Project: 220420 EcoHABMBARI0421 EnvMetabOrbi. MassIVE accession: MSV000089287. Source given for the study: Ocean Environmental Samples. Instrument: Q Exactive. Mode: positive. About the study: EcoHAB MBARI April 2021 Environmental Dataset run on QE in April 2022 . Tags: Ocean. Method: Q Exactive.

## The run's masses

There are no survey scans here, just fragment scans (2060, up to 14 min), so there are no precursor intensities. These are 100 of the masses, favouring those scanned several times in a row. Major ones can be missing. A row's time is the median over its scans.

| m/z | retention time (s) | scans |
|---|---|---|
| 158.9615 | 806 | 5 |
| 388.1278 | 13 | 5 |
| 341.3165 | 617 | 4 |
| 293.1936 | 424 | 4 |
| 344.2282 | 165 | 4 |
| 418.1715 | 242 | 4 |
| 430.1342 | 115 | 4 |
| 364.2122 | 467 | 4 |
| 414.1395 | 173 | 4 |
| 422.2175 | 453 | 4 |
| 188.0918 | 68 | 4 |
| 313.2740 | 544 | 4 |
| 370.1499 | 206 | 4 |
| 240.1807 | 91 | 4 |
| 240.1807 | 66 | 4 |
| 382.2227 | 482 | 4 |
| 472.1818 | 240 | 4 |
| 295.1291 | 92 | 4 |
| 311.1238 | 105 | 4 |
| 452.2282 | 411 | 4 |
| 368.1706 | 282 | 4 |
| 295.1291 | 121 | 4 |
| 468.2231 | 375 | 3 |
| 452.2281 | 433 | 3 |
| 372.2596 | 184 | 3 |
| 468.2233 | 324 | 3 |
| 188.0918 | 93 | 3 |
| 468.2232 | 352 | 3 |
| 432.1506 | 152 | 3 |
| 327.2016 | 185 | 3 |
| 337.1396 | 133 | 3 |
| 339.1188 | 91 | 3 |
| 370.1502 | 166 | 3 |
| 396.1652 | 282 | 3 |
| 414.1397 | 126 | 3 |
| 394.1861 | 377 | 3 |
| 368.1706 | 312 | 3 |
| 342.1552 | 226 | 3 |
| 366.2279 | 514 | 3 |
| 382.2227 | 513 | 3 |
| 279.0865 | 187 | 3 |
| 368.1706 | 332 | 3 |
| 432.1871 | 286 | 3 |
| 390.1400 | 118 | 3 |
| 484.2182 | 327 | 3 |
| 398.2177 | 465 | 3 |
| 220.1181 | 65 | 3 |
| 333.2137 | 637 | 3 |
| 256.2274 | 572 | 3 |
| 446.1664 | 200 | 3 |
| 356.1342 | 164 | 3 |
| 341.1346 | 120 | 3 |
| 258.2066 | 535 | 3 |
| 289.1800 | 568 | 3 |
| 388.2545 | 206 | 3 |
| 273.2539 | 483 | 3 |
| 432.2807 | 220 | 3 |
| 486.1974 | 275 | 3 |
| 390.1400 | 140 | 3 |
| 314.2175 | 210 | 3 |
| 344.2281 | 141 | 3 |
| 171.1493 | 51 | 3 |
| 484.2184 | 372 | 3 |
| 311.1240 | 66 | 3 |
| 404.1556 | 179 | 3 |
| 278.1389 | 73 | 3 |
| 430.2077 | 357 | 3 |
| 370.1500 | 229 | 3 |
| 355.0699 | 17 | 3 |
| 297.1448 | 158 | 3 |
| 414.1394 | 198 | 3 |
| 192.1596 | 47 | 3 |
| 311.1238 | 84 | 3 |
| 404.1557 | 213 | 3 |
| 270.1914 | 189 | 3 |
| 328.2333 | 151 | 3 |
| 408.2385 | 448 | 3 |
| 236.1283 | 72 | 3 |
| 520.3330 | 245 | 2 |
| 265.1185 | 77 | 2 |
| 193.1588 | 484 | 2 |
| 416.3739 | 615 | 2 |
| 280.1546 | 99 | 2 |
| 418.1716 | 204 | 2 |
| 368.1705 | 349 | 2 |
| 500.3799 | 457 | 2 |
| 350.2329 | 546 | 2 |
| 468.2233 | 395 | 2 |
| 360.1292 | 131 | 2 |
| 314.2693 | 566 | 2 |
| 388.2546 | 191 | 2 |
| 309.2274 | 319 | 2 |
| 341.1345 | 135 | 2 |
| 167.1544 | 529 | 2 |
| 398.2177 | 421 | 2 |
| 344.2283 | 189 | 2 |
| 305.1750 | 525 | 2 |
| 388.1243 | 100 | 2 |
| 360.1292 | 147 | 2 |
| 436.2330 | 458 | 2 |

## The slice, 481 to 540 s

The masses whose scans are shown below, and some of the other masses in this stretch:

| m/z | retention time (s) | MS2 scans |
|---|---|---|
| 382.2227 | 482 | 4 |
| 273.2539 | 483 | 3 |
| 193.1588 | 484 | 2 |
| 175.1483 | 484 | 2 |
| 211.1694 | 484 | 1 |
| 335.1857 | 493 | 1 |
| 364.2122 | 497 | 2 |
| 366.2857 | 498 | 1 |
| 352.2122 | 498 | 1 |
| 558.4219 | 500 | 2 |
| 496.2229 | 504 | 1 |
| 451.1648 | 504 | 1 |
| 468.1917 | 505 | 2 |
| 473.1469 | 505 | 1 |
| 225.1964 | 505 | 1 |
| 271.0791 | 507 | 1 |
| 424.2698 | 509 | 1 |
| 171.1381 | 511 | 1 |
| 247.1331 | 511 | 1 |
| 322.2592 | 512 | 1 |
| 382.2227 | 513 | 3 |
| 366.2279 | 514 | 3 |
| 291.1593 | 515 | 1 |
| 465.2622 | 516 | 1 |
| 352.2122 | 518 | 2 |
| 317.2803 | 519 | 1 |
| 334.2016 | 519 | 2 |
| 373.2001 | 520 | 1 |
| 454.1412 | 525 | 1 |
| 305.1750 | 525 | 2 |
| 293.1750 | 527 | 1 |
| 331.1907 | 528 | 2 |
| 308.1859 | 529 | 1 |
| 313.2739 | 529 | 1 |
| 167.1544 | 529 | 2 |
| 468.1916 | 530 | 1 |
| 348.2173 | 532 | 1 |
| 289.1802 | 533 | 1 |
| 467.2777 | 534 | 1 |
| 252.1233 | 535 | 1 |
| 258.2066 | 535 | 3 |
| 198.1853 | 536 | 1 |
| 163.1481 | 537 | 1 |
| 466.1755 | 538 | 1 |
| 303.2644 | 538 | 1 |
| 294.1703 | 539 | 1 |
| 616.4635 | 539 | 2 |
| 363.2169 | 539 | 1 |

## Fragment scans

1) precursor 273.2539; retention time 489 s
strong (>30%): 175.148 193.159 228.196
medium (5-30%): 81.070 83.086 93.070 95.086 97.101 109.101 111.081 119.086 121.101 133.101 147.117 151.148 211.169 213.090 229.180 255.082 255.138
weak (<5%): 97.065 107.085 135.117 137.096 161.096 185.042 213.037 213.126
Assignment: Formula candidates: C15H33N2O2+, score 0.10. Mass differences fit C2H7N to 228.196. Low-mass fragments fit 151.148 C11H19+, 109.101 C8H13+, 97.101 C7H13+, 95.086 C7H11+, 83.086 C6H11+, 81.070 C6H9+.

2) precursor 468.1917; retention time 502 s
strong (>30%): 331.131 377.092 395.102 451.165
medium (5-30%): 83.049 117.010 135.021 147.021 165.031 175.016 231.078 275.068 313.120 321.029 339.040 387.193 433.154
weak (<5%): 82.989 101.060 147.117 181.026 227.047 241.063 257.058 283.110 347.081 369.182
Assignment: Mass differences fit NH3 to 451.165. Low-mass fragments fit 83.049 C5H7O+.

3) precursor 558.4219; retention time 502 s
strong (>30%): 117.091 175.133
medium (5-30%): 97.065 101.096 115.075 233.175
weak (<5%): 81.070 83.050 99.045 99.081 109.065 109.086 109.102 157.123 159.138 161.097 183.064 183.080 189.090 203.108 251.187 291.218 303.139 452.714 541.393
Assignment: [M+NH4]+ of C27H56O10; best candidate, uncertain: PPG (9), CC(O)COC(C)COC(C)COC(C)COC(C)COC(C)COC(C)COC(C)COC(C)CO. (p = 0.67). Likely class: Organooxygen compounds.
Ranked candidates for C27H56O10 [M+NH4]+:
PPG (9), CC(O)COC(C)COC(C)COC(C)COC(C)COC(C)COC(C)COC(C)COC(C)CO, p=0.67
none of these, p=0.33
Annotated peaks:
97.065 = C6H9O+
101.096 = C6H13O+
115.075 = C6H11O2+
117.091 = C6H13O2+
175.133 = C9H19O3+
233.175 = C12H25O4+

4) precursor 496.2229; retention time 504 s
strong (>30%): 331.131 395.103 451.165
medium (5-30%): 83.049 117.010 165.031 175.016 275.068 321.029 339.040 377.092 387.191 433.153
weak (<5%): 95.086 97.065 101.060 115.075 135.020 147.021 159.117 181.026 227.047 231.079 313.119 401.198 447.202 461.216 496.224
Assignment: Best ion formula, uncertain: C21H40NO8P2+. (p = 0.51).
Annotated peaks:
83.049 = C5H7O+
165.031 = C5H10O4P+
175.016 = C6H8O4P+
231.079 = C10H16O4P+
339.040 = C11H17O8P2+
395.103 = C15H25O8P2+
451.165 = C19H33O8P2+ (C2H7N lost)
496.224 = C21H40NO8P2+ precursor

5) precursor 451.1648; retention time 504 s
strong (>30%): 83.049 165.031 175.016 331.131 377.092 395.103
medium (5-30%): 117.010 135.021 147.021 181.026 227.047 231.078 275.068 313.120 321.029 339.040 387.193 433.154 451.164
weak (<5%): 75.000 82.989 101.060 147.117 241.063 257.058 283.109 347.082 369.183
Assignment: Best ion formula, uncertain: C19H33O8P2+. (p = 0.61).
Annotated peaks:
82.989 = H4O3P+
83.049 = C5H7O+
135.021 = C4H8O3P+
147.021 = C5H8O3P+
165.031 = C5H10O4P+
175.016 = C6H8O4P+
181.026 = C5H10O5P+
227.047 = C10H12O4P+
231.078 = C10H16O4P+
313.120 = C15H22O5P+
321.029 = C11H15O7P2+
339.040 = C11H17O8P2+
377.092 = C15H23O7P2+ (C4H10O lost)
395.103 = C15H25O8P2+ (C4H8 lost)
433.154 = C19H31O7P2+ (H2O lost)
451.164 = C19H33O8P2+ precursor

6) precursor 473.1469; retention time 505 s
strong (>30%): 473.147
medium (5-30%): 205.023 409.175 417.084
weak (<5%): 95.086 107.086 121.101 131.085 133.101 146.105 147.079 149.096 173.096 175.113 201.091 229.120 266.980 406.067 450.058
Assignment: Mass differences fit C4H8 to 417.084. Low-mass fragments fit 149.096 C10H13O+, 133.101 C10H13+, 121.101 C9H13+, 107.086 C8H11+, 95.086 C7H11+.

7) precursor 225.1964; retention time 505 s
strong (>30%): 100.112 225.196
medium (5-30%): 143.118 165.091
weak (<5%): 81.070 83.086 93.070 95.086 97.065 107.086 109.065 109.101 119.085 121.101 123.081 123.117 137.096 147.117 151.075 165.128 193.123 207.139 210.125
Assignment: [M+H]+ of C13H24N2O, probably Dicyclohexylurea, O=C(NC1CCCCC1)NC1CCCCC1. (p = 0.71).
Ranked candidates for C13H24N2O [M+H]+:
Dicyclohexylurea, O=C(NC1CCCCC1)NC1CCCCC1, p=0.71
none of these, p=0.29
Annotated peaks:
81.070 = C6H9+
83.086 = C6H11+
95.086 = C7H11+
100.112 = C6H14N+
109.065 = C7H9O+
121.101 = C9H13+
123.081 = C8H11O+
137.096 = C9H13O+ (C4H12N2 lost)
143.118 = C7H15N2O+ (C6H10 lost)
165.128 = C11H17O+ (C2H8N2 lost)
225.196 = C13H25N2O+ precursor

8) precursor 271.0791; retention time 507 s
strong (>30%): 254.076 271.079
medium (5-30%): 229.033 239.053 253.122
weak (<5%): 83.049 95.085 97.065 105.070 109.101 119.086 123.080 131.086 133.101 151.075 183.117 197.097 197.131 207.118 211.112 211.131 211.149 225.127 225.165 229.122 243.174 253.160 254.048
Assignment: Best ion formula, uncertain: C16H15O2S+. (p = 0.68).
Annotated peaks:
183.117 = C14H15+ (C2O2S lost)
211.112 = C15H15O+ (COS lost)
229.033 = C13H9O2S+ (C3H6 lost)
239.053 = C15H11OS+ (CH4O lost)
254.076 = C16H14OS+•
271.079 = C16H15O2S+ precursor

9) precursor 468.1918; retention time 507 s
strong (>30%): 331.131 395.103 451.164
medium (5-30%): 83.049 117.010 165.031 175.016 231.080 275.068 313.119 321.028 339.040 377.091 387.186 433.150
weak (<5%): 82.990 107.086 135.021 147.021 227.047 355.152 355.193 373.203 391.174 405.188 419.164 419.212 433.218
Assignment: Low-mass fragments fit 83.049 C5H7O+.

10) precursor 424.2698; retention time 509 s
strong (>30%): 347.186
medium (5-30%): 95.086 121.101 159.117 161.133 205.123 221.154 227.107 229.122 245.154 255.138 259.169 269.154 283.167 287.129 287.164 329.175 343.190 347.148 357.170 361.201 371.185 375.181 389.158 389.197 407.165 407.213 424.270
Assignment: Ion C23H38NO6+, likely [M+NH4]+ of C23H34O6; structure open. (p = 0.85).
Annotated peaks:
95.086 = C7H11+
121.101 = C9H13+
159.117 = C12H15+
161.133 = C12H17+
205.123 = C13H17O2+
221.154 = C14H21O2+
227.107 = C15H15O2+
229.122 = C15H17O2+
245.154 = C16H21O2+
259.169 = C17H23O2+
329.175 = C20H25O4+
343.190 = C21H27O4+
347.186 = C20H27O5+
361.201 = C21H29O5+
424.270 = C23H38NO6+ precursor

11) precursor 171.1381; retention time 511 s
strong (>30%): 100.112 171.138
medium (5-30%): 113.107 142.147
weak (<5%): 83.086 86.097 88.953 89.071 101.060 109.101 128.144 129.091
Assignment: Ion C10H19O2+, likely [M+H]+ of C10H18O2; structure open. Much of the strong signal is not assigned to this ion.

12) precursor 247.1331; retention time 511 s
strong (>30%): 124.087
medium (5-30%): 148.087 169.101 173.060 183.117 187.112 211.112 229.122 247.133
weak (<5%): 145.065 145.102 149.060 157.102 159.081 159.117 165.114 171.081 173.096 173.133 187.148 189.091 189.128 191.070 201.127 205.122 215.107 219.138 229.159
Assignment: The ion is C15H19O3+.

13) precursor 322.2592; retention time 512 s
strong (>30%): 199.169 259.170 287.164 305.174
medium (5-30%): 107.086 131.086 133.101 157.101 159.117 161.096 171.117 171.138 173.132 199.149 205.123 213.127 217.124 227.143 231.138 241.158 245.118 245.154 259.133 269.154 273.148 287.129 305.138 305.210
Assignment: The ion is C16H36NO5+. Much of the strong signal is not assigned to this ion.

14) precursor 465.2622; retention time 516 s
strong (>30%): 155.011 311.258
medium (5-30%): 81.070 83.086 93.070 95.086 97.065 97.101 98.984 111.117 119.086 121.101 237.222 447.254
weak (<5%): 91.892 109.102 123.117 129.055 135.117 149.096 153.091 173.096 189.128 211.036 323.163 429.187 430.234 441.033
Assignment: Best ion formula, uncertain: C22H42O8P+. (p = 0.81).
Annotated peaks:
81.070 = C6H9+
83.086 = C6H11+
93.070 = C7H9+
95.086 = C7H11+
97.065 = C6H9O+
97.101 = C7H13+
98.984 = H4O4P+
109.102 = C8H13+
111.117 = C8H15+
119.086 = C9H11+
121.101 = C9H13+
123.117 = C9H15+
129.055 = C6H9O3+
135.117 = C10H15+
149.096 = C10H13O+
155.011 = C3H8O5P+
237.222 = C16H29O+
311.258 = C19H35O3+
323.163 = C14H28O6P+

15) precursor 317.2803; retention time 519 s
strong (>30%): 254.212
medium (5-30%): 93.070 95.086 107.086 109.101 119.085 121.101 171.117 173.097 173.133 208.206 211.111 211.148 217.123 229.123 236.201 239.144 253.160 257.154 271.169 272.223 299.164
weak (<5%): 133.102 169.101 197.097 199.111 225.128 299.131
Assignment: Formula candidates: C17H37N2O3+, score 0.23. Low-mass fragments fit 109.101 C8H13+, 107.086 C8H11+, 95.086 C7H11+, 93.070 C7H9+.

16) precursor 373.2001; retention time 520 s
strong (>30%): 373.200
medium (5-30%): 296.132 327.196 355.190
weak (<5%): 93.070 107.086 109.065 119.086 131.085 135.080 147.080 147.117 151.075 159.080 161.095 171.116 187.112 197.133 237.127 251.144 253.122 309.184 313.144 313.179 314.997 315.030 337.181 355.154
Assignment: Mass differences fit H2O to 355.190, CH2O2 to 327.196, C2H4O2 to 313.179, CH2O2 + H2O to 309.184. Low-mass fragments fit 147.117 C11H15+, 131.085 C10H11+, 119.086 C9H11+, 109.065 C7H9O+, 107.086 C8H11+, 93.070 C7H9+.

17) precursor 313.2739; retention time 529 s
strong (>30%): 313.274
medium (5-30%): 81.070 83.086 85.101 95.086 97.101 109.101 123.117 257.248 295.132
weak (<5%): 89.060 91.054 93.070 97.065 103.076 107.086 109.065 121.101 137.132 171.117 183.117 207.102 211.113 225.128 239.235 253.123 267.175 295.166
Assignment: Probably MG 16:0, C19H38O4, as [M+H-H2O]+. (p = 0.72).
Annotated peaks:
81.070 = C6H9+
83.086 = C6H11+
85.101 = C6H13+
91.054 = C7H7+
93.070 = C7H9+
95.086 = C7H11+
97.065 = C6H9O+
97.101 = C7H13+
103.076 = C5H11O2+
107.086 = C8H11+
109.065 = C7H9O+
109.101 = C8H13+
121.101 = C9H13+
123.117 = C9H15+
137.132 = C10H17+
257.248 = C16H33O2+ (C3H4O lost)
313.274 = C19H37O3+ precursor

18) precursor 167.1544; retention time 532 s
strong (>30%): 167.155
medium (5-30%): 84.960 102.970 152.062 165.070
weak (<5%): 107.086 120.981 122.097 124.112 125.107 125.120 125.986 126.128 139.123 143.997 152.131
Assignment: Best ion formula, uncertain: C10H19N2+. This spectrum alone may not be enough to confirm it.

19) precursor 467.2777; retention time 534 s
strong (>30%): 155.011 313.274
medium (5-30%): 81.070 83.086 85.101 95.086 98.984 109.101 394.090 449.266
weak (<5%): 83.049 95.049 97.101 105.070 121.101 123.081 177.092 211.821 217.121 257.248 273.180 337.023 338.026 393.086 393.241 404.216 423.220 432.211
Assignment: Best ion formula, uncertain: C22H44O8P+. (p = 0.81). Likely class: Glycerophospholipids.
Annotated peaks:
81.070 = C6H9+
83.086 = C6H11+
85.101 = C6H13+
95.086 = C7H11+
98.984 = H4O4P+
109.101 = C8H13+
155.011 = C3H8O5P+
313.274 = C19H37O3+
449.266 = C22H42O7P+ (H2O lost)

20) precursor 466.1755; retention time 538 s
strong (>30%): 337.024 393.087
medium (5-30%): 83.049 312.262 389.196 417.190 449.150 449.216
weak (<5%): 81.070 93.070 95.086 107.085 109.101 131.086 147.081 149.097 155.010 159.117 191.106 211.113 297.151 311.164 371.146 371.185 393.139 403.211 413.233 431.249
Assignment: Mass differences fit NH3 to 449.150. Low-mass fragments fit 83.049 C5H7O+.

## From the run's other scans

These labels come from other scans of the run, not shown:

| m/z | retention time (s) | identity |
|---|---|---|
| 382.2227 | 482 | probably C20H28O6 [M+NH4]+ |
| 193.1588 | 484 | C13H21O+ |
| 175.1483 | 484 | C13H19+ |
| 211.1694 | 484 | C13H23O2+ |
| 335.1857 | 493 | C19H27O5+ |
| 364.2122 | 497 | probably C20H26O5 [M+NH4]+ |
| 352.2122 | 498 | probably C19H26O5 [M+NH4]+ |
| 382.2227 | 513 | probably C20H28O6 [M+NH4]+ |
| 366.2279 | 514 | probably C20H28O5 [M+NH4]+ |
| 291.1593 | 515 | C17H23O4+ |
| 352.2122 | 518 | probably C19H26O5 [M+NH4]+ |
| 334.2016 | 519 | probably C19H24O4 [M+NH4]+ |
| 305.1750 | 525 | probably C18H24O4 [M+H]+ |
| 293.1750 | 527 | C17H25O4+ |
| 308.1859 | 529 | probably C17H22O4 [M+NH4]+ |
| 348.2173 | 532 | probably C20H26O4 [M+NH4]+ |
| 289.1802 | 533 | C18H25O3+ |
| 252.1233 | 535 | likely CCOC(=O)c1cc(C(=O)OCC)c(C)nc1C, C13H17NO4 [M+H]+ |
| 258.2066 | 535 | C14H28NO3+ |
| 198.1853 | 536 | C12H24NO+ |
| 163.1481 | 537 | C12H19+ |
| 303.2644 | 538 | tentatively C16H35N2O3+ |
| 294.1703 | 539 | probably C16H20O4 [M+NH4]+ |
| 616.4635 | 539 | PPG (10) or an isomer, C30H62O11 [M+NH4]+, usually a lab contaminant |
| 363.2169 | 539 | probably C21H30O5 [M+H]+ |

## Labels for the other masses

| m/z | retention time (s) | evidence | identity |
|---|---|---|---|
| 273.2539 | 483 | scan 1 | unlabelled |
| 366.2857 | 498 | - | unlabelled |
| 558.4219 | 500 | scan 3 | tentatively PPG (9), C27H56O10 [M+NH4]+, usually a lab contaminant |
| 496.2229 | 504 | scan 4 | tentatively C21H40NO8P2+ |
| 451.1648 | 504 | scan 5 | tentatively C19H33O8P2+ |
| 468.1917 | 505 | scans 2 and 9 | unlabelled |
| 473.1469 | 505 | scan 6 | unlabelled |
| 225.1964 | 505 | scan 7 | likely Dicyclohexylurea, C13H24N2O [M+H]+, usually a lab contaminant |
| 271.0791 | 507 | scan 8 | tentatively C16H15O2S+ |
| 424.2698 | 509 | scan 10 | probably C23H34O6 [M+NH4]+ |
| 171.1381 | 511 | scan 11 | probably C10H18O2 [M+H]+ (the spectrum may be mixed) |
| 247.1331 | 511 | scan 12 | probably C15H19O3+ |
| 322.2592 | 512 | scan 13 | probably C16H36NO5+ (the spectrum may be mixed) |
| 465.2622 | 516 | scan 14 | tentatively C22H42O8P+ |
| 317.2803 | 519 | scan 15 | unlabelled |
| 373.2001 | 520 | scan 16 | unlabelled |
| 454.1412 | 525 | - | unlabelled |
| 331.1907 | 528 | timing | probably [M+H]+ of the molecule that gives 348.2173 (C20H26O4) |
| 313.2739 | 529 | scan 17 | likely MG 16:0, C19H38O4 [M+H-H2O]+ |
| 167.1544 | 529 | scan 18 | tentatively C10H19N2+ |
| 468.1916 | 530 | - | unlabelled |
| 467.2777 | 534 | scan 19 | tentatively C22H44O8P+ |
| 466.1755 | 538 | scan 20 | unlabelled |

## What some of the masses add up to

- At 532 s, 2 masses probably come from one molecule, C20H26O4: 348.2173 [M+NH4]+ and 331.1907 [M+H]+.